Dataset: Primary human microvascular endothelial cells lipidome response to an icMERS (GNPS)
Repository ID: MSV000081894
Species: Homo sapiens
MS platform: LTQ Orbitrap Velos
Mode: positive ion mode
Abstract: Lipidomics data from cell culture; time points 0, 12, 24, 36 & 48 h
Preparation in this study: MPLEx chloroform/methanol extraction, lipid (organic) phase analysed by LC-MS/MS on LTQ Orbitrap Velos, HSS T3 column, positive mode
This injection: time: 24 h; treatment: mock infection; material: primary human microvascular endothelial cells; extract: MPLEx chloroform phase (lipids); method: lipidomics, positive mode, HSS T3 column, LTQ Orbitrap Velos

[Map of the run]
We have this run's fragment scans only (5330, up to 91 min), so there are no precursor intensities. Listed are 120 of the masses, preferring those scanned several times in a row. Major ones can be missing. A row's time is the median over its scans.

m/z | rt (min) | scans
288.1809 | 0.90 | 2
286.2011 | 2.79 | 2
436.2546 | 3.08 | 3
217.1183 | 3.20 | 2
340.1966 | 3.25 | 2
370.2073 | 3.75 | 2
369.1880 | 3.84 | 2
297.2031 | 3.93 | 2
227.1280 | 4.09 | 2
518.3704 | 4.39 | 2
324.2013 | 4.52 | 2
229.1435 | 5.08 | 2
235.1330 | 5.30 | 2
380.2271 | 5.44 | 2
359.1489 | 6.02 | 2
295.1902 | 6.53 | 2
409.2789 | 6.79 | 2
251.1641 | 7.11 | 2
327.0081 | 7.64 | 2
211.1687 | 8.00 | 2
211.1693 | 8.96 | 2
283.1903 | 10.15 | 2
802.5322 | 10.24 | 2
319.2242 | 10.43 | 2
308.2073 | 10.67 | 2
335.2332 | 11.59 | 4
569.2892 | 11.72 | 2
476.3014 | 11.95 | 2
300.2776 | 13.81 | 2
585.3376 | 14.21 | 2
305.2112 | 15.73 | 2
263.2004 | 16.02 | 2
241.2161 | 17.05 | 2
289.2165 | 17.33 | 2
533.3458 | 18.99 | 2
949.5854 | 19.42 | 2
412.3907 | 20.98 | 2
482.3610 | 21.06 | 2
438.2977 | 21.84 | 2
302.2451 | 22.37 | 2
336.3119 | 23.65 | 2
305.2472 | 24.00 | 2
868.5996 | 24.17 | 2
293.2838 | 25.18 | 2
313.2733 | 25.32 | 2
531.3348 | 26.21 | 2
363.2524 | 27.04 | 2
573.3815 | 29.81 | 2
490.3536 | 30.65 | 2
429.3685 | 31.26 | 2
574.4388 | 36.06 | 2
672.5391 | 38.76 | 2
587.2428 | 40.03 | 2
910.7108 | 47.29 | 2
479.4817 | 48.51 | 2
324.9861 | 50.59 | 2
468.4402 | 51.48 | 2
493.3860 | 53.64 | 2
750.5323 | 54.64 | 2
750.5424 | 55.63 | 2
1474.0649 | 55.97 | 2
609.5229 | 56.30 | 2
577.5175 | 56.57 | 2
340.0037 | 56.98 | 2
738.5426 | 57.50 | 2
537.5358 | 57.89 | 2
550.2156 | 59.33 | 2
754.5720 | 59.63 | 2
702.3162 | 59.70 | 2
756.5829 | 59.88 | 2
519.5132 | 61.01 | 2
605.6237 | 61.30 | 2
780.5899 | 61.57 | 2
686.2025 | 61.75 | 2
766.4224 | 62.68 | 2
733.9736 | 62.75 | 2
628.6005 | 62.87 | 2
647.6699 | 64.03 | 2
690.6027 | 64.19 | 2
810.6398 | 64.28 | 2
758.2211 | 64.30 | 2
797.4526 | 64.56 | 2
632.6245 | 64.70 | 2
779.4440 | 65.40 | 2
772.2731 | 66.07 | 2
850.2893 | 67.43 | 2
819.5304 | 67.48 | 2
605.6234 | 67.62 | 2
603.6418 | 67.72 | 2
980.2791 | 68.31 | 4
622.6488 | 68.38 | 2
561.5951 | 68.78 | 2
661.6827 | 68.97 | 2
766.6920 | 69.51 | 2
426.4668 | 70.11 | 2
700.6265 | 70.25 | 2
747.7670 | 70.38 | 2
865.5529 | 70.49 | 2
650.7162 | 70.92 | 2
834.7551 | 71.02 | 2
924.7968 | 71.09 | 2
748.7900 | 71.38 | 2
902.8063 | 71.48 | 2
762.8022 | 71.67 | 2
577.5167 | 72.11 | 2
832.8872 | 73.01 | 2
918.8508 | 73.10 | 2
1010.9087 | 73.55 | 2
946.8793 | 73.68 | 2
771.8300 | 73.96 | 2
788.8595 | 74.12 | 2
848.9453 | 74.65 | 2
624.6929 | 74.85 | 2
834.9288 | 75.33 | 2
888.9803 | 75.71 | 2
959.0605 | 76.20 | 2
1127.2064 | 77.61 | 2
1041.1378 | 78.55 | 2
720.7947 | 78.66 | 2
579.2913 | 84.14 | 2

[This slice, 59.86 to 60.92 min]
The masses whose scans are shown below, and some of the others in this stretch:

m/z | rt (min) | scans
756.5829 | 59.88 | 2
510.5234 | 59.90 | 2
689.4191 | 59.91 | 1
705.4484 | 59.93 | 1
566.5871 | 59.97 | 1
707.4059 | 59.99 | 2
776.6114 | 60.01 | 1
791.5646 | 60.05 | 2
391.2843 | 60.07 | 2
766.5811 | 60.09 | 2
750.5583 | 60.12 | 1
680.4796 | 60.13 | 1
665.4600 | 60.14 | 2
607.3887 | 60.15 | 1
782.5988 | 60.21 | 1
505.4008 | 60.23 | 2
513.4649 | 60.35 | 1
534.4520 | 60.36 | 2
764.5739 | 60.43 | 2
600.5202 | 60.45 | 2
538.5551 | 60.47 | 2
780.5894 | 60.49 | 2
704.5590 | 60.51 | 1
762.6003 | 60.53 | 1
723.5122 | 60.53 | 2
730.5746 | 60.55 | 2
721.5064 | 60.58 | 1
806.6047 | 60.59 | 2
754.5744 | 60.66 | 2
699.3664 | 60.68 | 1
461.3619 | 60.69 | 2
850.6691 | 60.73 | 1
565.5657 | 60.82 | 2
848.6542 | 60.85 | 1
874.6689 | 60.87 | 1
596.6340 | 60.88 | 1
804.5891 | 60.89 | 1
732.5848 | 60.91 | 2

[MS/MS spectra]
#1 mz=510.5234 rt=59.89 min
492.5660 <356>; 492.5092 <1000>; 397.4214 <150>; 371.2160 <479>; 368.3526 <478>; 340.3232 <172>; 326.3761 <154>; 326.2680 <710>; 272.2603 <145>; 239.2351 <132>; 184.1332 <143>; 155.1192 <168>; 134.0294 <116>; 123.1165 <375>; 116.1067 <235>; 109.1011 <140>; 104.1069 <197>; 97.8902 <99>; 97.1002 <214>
Best ion formula, uncertain: C33H68NO2+. A better scan would help confirm this.

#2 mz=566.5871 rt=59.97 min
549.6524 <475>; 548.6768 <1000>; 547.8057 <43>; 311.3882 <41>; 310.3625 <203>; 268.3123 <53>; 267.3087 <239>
Composition C37H76NO2+; not identified further. A better scan would help confirm this.

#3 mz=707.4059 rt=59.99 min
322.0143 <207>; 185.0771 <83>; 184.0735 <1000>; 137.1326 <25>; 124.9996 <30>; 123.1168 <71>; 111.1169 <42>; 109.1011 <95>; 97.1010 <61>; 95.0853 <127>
By mass alone: 123.1168 C9H15+, 109.1011 C8H13+, 97.1010 C7H13+, 95.0853 C7H11+.

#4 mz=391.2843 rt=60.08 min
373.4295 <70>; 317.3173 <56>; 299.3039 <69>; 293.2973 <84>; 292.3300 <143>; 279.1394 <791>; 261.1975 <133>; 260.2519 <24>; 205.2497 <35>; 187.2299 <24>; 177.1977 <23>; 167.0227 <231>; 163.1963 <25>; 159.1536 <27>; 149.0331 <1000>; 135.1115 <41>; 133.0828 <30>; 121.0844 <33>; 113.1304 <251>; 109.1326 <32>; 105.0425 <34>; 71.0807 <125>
Composition C24H39O4+; not identified further. A better scan would help confirm this. Much of the strong signal is not assigned to this ion.

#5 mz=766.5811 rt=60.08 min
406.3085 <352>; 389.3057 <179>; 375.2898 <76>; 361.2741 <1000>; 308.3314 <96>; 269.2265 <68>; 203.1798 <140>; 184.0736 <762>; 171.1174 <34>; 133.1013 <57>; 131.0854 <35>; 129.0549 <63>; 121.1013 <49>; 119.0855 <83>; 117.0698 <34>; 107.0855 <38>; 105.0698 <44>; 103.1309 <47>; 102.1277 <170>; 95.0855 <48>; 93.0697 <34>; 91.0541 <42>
By mass alone: 133.1013 C10H13+, 129.0549 C6H9O3+, 119.0855 C9H11+, 102.1277 C6H16N+.

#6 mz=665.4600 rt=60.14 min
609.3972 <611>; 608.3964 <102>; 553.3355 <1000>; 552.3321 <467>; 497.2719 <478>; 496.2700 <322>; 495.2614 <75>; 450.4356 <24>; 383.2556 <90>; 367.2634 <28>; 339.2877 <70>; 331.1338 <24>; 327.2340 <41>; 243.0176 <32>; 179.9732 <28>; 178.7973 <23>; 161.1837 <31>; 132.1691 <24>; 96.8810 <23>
Best ion formula, uncertain: C42H64O4P+. What was isolated is the M+2 isotope of that ion.

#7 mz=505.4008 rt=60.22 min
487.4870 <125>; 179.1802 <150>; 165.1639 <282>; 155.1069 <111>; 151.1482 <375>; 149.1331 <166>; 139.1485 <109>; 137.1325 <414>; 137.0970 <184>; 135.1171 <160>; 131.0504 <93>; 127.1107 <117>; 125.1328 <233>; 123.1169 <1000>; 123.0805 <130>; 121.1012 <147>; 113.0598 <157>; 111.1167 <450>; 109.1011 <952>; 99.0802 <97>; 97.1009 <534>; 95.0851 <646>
Formula candidates: C30H53N2O4+, score 0.19; C28H58O5P+, score 0.19. By mass alone: 165.1639 C12H21+, 155.1069 C9H15O2+, 151.1482 C11H19+, 139.1485 C10H19+, 137.1325 C10H17+, 135.1171 C10H15+, 125.1328 C9H17+, 123.1169 C9H15+, 123.0805 C8H11O+, 121.1012 C9H13+, 113.0598 C6H9O2+, 111.1167 C8H15+, 109.1011 C8H13+, 99.0802 C6H11O+, 97.1009 C7H13+, 95.0851 C7H11+.

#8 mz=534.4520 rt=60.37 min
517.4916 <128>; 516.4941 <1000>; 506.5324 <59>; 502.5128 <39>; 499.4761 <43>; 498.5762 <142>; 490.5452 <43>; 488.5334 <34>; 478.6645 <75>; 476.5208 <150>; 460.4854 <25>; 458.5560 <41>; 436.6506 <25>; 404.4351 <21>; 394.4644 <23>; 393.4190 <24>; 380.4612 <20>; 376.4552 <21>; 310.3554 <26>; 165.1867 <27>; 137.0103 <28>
Composition C33H60NO4+; not identified further. A better scan would help confirm this. Much of the strong signal is not assigned to this ion.

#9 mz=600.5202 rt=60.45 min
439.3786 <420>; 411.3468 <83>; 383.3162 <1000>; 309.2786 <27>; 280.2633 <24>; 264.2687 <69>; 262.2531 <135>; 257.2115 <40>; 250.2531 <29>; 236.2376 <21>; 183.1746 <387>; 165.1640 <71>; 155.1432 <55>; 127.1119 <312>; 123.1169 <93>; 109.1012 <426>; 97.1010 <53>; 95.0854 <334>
[M+NH4]+ of TG 32:0, C35H66O6 (rule-based lipid annotation).
Annotated peaks: 439.3786: C27H51O4+ | 411.3468: C25H47O4+ | 383.3162: C23H43O4+ | 264.2687: C18H34N+ | 262.2531: C18H32N+ | 257.2115: C15H29O3+ | 183.1746: C12H23O+ | 165.1640: C12H21+ | 155.1432: C10H19O+ | 127.1119: C8H15O+ | 123.1169: C9H15+ | 109.1012: C8H13+ | 97.1010: C7H13+ | 95.0854: C7H11+

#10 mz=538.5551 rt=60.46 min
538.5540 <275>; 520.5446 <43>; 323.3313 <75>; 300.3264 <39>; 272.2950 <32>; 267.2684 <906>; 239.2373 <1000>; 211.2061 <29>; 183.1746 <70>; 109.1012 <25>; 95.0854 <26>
Composition C35H72NO2+; not identified further.
Annotated peaks: 538.5540: C35H72NO2+ (precursor) | 520.5446: C35H70NO+ (loss of H2O) | 323.3313: C22H43O+ | 267.2684: C18H35O+ | 239.2373: C16H31O+ | 183.1746: C12H23O+

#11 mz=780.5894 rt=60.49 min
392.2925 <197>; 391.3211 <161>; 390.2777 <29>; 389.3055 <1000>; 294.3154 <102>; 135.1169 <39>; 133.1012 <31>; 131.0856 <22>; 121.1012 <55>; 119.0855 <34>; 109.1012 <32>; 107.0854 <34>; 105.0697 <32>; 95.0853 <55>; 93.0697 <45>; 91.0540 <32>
Composition C45H83NO7P+; not identified further. Class: Glycerophospholipids.
Annotated peaks: 392.2925: C20H43NO4P+ | 391.3211: C25H43O3+ | 389.3055: C25H41O3+ | 294.3154: C20H40N+ | 121.1012: C9H13+ | 95.0853: C7H11+ | 93.0697: C7H9+

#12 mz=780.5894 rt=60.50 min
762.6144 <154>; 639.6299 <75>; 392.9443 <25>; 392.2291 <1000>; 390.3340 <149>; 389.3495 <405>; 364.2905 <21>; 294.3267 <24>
Best ion formula, uncertain: C45H83NO7P+.

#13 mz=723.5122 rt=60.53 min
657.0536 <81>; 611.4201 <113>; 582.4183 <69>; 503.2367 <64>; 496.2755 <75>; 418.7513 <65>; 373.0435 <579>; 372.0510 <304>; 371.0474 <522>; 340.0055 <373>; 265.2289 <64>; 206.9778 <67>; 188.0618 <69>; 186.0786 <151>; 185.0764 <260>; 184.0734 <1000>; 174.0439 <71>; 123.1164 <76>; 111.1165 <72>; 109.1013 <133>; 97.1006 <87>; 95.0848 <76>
By mass alone: 123.1164 C9H15+, 111.1165 C8H15+, 109.1013 C8H13+, 97.1006 C7H13+.

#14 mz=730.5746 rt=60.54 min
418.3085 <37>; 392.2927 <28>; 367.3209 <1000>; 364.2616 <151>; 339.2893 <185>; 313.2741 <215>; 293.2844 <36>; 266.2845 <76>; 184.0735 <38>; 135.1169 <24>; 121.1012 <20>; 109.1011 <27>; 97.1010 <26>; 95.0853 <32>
Composition C41H81NO7P+; not identified further. Class: Glycerophospholipids.
Annotated peaks: 367.3209: C23H43O3+ | 364.2616: C18H39NO4P+ | 339.2893: C21H39O3+ | 313.2741: C19H37O3+ | 266.2845: C18H36N+

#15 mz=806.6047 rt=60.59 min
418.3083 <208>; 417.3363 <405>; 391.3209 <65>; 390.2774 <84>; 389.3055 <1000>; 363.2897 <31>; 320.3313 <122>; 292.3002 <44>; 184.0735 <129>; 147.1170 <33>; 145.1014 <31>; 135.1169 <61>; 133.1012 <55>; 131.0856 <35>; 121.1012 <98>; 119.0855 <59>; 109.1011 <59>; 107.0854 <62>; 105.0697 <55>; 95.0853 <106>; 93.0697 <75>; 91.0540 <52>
Composition C47H85NO7P+; not identified further. Class: Glycerophospholipids.
Annotated peaks: 418.3083: C22H45NO4P+ | 417.3363: C27H45O3+ | 391.3209: C25H43O3+ | 390.2774: C20H41NO4P+ | 389.3055: C25H41O3+ | 320.3313: C22H42N+ | 292.3002: C20H38N+ | 184.0735: C5H15NO4P+ | 135.1169: C10H15+ | 133.1012: C10H13+ | 121.1012: C9H13+ | 119.0855: C9H11+ | 109.1011: C8H13+ | 107.0854: C8H11+ | 105.0697: C8H9+ | 95.0853: C7H11+ | 93.0697: C7H9+ | 91.0540: C7H7+

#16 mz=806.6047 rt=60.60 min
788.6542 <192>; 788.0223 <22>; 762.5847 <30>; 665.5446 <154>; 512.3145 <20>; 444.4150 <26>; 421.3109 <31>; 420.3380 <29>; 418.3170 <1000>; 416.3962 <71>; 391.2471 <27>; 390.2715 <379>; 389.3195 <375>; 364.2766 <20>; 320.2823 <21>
Best ion formula, uncertain: C47H85NO7P+.

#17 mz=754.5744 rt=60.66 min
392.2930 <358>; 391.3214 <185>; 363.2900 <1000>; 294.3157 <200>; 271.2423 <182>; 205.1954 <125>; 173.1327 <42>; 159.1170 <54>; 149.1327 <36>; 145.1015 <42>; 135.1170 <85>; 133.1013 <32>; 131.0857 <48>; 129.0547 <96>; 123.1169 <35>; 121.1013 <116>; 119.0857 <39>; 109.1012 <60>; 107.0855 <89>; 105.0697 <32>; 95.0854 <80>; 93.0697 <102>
Composition C43H81NO7P+; not identified further.
Annotated peaks: 392.2930: C20H43NO4P+ | 391.3214: C25H43O3+ | 363.2900: C23H39O3+ | 294.3157: C20H40N+ | 271.2423: C20H31+ | 205.1954: C15H25+ | 173.1327: C13H17+ | 159.1170: C12H15+ | 145.1015: C11H13+ | 135.1170: C10H15+ | 131.0857: C10H11+ | 129.0547: C6H9O3+ | 121.1013: C9H13+ | 109.1012: C8H13+ | 107.0855: C8H11+ | 95.0854: C7H11+ | 93.0697: C7H9+

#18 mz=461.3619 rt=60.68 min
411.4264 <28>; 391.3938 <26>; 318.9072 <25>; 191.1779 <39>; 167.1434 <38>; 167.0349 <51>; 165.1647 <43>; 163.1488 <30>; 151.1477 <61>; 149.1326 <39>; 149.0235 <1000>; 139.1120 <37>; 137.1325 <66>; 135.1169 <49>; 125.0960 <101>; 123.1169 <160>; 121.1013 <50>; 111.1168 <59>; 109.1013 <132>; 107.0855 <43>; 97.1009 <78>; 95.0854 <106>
Composition C29H49O4+; not identified further. Class: Benzene and substituted derivatives.
Annotated peaks: 165.1647: C12H21+ | 151.1477: C11H19+ | 149.0235: C8H5O3+ | 137.1325: C10H17+ | 135.1169: C10H15+ | 125.0960: C8H13O+ | 123.1169: C9H15+ | 121.1013: C9H13+ | 111.1168: C8H15+ | 109.1013: C8H13+ | 107.0855: C8H11+ | 97.1009: C7H13+ | 95.0854: C7H11+

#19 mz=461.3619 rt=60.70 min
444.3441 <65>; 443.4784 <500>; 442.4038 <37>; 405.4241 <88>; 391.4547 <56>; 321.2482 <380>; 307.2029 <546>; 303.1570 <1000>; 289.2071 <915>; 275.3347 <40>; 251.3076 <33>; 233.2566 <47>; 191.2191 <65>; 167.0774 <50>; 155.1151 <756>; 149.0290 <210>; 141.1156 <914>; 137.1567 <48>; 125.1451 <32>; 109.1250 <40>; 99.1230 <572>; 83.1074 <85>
Composition C29H49O4+; not identified further. A better scan would help confirm this. Much of the strong signal is not assigned to this ion.

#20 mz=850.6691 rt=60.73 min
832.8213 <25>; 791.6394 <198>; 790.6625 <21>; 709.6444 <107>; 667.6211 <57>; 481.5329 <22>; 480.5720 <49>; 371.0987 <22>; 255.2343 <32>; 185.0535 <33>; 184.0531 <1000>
Best ion formula, uncertain: C50H93NO7P+.

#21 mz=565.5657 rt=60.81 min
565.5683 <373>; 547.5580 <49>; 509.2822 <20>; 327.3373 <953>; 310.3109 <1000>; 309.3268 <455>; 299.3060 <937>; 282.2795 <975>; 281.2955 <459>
[M+H]+ of C36H72N2O2; probably N-[2-(hexadecanoylamino)ethyl]octadecanamide, CCCCCCCCCCCCCCCCCC(=O)NCCNC(=O)CCCCCCCCCCCCCCC or a near isomer. Class: Fatty Acyls.
Annotated peaks: 565.5683: C36H73N2O2+ (precursor) | 547.5580: C36H71N2O+ (loss of H2O) | 327.3373: C20H43N2O+ | 310.3109: C20H40NO+ | 309.3268: C20H41N2+ | 299.3060: C18H39N2O+ | 282.2795: C18H36NO+ | 281.2955: C18H37N2+

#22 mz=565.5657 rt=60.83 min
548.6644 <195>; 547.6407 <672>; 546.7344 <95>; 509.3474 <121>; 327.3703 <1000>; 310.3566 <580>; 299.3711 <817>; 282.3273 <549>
Composition C36H73N2O2+; not identified further. A better scan would help confirm this.

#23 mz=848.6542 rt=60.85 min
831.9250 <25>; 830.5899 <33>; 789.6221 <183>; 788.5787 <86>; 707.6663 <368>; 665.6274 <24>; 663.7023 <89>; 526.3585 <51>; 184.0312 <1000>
Best ion formula, uncertain: C50H91NO7P+. A better scan would help confirm this.

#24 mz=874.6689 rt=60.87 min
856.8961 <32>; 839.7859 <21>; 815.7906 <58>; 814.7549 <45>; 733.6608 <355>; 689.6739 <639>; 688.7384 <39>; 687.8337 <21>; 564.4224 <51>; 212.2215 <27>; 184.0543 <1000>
Best ion formula, uncertain: C52H93NO7P+. A better scan would help confirm this. Much of the strong signal is not assigned to this ion.

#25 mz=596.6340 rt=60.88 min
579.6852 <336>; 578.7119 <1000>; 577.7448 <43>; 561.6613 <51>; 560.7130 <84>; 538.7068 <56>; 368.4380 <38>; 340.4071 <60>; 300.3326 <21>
Best ion formula, uncertain: C39H82NO2+.

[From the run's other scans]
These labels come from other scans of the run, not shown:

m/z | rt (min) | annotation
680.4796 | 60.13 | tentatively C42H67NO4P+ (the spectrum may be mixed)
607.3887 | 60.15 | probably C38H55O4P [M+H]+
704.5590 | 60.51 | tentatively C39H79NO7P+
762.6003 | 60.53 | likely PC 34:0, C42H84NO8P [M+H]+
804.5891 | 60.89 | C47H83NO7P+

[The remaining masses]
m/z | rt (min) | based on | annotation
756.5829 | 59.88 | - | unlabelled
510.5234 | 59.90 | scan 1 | tentatively C33H68NO2+
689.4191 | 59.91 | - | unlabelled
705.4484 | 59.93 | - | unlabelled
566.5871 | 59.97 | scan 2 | probably C37H76NO2+
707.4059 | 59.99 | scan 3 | unlabelled
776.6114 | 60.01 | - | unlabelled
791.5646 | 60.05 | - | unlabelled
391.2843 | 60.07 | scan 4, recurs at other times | probably C24H39O4+ (the spectrum may be mixed) (perhaps background, or a peak's tail)
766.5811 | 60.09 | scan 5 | unlabelled
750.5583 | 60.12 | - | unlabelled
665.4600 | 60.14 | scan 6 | perhaps an isotope peak of C42H64O4P+
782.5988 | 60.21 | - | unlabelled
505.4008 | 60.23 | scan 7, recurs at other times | unlabelled (perhaps background, or a peak's tail)
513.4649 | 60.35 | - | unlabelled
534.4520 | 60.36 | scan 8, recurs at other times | probably C33H60NO4+ (the spectrum may be mixed) (perhaps background, or a peak's tail)
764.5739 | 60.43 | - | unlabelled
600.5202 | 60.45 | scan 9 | TG 32:0, C35H66O6 [M+NH4]+
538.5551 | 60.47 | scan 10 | C35H72NO2+
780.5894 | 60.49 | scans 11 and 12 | C45H83NO7P+
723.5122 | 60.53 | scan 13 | unlabelled
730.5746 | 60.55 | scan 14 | C41H81NO7P+
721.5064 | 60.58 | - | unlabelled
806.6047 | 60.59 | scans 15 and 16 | C47H85NO7P+
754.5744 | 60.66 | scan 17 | C43H81NO7P+
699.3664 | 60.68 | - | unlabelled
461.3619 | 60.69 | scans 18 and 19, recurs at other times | C29H49O4+ (perhaps background, or a peak's tail)
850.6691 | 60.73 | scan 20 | tentatively C50H93NO7P+
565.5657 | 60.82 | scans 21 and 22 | likely N-[2-(hexadecanoylamino)ethyl]octadecanamide or an isomer, C36H72N2O2 [M+H]+, usually a lab contaminant
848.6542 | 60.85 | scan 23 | tentatively C50H91NO7P+
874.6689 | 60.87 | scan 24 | tentatively C52H93NO7P+ (the spectrum may be mixed)
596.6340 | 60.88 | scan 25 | tentatively C39H82NO2+
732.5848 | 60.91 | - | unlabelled